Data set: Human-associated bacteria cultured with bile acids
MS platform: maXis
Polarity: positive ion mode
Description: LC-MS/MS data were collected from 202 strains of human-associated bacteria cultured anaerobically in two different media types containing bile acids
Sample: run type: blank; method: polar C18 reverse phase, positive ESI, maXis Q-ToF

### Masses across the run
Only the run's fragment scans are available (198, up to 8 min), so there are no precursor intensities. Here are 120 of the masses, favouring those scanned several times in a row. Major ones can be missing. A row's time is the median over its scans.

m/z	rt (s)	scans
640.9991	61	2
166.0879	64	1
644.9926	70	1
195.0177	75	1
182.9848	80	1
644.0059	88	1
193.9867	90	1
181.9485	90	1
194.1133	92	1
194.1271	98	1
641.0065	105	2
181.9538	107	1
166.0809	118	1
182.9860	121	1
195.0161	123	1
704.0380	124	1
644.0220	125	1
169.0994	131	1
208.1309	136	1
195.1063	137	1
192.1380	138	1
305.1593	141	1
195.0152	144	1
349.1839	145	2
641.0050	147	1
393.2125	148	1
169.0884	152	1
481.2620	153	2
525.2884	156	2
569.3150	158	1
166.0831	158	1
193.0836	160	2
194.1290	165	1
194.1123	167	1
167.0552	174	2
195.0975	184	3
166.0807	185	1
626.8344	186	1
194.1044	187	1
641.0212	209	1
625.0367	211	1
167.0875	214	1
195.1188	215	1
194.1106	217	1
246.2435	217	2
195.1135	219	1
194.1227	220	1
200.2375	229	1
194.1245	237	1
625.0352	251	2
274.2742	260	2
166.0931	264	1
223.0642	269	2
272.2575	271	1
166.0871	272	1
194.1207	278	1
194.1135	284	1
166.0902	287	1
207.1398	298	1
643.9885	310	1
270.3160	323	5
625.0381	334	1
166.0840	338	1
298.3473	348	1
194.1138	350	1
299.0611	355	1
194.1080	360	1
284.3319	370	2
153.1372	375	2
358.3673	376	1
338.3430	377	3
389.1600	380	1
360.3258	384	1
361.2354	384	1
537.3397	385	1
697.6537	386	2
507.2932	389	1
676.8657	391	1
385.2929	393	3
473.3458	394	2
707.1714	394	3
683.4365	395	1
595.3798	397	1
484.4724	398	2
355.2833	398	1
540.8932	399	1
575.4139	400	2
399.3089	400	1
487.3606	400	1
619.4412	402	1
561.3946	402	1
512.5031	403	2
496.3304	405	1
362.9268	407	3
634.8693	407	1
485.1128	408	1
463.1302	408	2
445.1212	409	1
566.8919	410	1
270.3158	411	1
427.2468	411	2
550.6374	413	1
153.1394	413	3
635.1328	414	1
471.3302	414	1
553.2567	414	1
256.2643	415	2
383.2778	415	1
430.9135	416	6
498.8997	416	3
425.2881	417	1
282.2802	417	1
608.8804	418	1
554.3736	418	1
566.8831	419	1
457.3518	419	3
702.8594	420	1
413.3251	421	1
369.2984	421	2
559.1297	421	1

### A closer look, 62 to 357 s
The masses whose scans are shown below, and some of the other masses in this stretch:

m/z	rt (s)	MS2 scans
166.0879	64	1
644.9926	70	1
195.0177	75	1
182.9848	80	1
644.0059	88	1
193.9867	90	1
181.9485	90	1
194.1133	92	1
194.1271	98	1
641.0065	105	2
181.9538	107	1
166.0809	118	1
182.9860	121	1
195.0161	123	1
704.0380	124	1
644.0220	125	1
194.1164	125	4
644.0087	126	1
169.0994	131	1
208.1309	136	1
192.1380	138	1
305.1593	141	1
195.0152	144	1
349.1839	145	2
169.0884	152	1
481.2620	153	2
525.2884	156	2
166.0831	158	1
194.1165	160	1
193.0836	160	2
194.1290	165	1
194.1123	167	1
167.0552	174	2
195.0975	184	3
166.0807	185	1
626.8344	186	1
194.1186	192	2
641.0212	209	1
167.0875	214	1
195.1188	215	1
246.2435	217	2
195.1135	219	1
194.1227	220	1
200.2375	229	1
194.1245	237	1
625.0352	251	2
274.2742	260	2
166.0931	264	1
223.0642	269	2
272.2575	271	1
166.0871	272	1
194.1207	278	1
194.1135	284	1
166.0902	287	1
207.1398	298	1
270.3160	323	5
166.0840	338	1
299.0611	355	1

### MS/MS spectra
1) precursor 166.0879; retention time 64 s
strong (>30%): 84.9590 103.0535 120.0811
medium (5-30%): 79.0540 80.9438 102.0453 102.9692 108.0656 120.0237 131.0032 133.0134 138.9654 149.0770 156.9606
Small ions: 120.0811 C8H10N+, 79.0540 C6H7+. Commonly read as 120.0811 (phenylalanine immonium), though other structures fit. Formula: undetermined. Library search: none.

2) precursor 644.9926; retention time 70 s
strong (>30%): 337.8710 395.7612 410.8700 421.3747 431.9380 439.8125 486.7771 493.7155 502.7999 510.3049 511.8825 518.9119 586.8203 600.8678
Reads as inorganic or metal-containing ion. (p = 0.65)

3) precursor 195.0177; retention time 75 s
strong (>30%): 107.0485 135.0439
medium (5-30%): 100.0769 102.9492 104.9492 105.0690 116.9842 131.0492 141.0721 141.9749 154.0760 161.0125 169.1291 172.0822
Formula: undetermined. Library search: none.

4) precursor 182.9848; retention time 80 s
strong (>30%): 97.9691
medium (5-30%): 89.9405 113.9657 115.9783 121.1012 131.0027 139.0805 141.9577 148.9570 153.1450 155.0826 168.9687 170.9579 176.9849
Reads as inorganic or metal-containing ion. (p = 0.65)

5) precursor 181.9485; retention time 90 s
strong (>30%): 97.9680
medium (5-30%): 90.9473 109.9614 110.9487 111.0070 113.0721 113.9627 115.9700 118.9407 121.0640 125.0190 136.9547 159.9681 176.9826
Reads as inorganic or metal-containing ion. (p = 0.65)

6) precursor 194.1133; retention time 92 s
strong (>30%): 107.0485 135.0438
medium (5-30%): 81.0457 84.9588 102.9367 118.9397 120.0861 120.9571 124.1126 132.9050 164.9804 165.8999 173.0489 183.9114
Formula: undetermined. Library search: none.

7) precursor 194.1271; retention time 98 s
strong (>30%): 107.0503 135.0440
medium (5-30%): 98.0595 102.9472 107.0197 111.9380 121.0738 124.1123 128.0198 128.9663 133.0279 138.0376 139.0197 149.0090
Small ions: 124.1123 C8H14N+. Formula: undetermined. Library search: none.

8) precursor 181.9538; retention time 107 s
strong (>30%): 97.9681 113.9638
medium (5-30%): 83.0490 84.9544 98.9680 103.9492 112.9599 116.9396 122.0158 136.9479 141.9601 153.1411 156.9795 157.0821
Reads as inorganic or metal-containing ion. (p = 0.65)

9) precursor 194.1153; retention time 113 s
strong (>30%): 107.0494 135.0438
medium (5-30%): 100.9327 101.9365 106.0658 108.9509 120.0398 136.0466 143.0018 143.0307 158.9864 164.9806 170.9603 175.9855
Formula: undetermined. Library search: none.

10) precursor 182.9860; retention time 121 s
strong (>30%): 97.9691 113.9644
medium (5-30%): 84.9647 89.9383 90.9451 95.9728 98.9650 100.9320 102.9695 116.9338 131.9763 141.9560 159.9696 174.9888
Reads as inorganic or metal-containing ion. (p = 0.80)

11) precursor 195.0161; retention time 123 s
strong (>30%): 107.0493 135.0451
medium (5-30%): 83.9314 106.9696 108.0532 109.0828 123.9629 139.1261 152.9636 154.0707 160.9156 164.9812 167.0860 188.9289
Formula: undetermined. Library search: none.

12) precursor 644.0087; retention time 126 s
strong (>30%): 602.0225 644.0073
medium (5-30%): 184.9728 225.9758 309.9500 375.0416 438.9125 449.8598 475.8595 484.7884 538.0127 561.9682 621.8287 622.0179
Reads as inorganic or metal-containing ion. (p = 0.65)

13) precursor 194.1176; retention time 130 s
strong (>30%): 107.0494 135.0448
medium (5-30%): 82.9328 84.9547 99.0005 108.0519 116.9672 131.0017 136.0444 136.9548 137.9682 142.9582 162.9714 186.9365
Ion formula C11H16NO2+; adduct and structure open. This scan alone may not settle the call. (p = 0.97).
Peak formulas, by exact mass:
m/z 107.0494 C7H7O+
m/z 135.0448 C8H7O2+

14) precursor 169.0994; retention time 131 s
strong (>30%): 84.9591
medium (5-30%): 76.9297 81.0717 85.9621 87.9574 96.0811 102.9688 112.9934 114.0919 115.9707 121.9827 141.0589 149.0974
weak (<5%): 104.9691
Small ions: 114.0919 C6H12NO+, 96.0811 C6H10N+. Formula: undetermined. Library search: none.

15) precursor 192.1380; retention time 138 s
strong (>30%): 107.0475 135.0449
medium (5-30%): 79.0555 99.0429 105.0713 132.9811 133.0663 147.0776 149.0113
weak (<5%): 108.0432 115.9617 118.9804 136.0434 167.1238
Ion formula C12H18NO+; adduct and structure open. This scan alone may not settle the call. Much of the strong signal is not assigned to this ion.

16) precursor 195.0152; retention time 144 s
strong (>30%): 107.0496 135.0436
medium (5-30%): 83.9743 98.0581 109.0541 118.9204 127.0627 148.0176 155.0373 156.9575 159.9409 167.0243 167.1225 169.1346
Formula: undetermined. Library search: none.

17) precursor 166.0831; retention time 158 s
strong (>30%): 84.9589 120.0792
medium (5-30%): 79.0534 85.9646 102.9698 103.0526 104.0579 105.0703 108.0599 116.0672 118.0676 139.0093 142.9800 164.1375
Best ion formula, uncertain: C4H12N3O4+. May be an in-source fragment. Much of the strong signal is not assigned to this ion.

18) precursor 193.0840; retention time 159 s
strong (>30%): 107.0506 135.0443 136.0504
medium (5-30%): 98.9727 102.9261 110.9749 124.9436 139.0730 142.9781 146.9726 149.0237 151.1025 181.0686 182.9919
Best ion formula, uncertain: C9H14NaO3+. This scan alone may not settle the call.

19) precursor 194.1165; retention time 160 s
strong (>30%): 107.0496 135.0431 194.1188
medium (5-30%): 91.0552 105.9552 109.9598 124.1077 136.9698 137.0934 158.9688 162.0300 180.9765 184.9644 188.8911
Best ion formula, uncertain: C11H16NO2+. (p = 0.60).
Peak formulas, by exact mass:
m/z 107.0496 C7H7O+
m/z 135.0431 C8H7O2+
m/z 194.1188 C11H16NO2+ precursor

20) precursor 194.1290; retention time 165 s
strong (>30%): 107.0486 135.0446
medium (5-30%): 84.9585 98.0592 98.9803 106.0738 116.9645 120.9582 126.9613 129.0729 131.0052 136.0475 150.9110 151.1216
Best ion formula, uncertain: C10H16N3O+. This spectrum alone may not be enough to confirm it. Much of the strong signal is not assigned to this ion.

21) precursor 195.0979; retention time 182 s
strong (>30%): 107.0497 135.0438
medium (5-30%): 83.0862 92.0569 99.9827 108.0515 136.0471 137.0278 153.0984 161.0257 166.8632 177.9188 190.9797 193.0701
Small ions: 83.0862 C6H11+. Formula: undetermined. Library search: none.

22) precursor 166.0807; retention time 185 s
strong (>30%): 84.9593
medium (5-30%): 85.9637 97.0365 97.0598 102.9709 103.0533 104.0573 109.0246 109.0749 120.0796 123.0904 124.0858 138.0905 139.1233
Formula: undetermined. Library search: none.

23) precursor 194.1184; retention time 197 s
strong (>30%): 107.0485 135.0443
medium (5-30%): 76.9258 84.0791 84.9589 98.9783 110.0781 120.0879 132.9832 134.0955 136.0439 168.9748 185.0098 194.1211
Ion formula C11H16NO2+; adduct and structure open. This scan alone may not settle the call. (p = 0.97).
Peak formulas, by exact mass:
m/z 107.0485 C7H7O+
m/z 134.0955 C9H12N+
m/z 135.0443 C8H7O2+

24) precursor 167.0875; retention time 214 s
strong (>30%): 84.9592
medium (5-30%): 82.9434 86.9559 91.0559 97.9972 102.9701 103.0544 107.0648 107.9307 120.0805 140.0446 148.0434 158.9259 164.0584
Formula: undetermined. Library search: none.

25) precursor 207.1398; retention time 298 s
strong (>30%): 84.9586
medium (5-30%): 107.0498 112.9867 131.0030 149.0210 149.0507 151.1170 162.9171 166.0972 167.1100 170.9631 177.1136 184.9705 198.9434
Small ions: 107.0498 C7H7O+. Formula: undetermined. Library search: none.

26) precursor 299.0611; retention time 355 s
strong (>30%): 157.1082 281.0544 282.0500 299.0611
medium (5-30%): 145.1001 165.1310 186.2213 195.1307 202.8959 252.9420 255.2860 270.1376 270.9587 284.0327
Formula: undetermined. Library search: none.

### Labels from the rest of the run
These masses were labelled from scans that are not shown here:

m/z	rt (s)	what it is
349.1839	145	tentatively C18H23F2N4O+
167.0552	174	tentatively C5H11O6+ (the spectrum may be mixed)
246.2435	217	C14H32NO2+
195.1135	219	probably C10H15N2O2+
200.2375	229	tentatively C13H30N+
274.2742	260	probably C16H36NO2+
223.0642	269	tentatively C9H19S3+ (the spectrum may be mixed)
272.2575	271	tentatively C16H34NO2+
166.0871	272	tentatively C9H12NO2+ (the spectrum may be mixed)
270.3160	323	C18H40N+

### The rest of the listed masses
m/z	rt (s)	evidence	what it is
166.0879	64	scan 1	not assigned
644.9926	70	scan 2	probably an inorganic or metal-containing ion
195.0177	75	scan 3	not assigned
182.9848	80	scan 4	probably an inorganic or metal-containing ion
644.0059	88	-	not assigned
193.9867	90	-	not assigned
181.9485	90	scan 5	probably an inorganic or metal-containing ion
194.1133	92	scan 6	not assigned
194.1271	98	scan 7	not assigned
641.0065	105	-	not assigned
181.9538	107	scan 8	probably an inorganic or metal-containing ion
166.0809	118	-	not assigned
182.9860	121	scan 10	probably an inorganic or metal-containing ion
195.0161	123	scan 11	not assigned
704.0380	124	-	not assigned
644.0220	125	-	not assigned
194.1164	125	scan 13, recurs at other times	probably C11H16NO2+ (perhaps background, or a peak's tail)
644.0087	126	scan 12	probably an inorganic or metal-containing ion
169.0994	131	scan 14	not assigned
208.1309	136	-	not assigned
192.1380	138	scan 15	probably C12H18NO+ (the spectrum may be mixed)
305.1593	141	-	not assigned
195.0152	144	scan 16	not assigned
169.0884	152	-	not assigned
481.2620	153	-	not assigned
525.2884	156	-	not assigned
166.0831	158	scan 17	tentatively C4H12N3O4+ (the spectrum may be mixed)
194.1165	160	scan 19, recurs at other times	tentatively C11H16NO2+ (perhaps background, or a peak's tail)
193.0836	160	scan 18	tentatively C9H14NaO3+
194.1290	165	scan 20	tentatively C10H16N3O+ (the spectrum may be mixed)
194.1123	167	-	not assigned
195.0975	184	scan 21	not assigned
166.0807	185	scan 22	not assigned
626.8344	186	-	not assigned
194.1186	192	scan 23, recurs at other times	probably C11H16NO2+ (perhaps background, or a peak's tail)
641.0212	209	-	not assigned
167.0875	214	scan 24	not assigned
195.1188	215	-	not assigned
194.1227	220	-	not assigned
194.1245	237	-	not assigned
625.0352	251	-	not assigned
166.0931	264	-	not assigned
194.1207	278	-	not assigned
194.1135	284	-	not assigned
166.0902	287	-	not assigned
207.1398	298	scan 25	not assigned
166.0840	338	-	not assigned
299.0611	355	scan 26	not assigned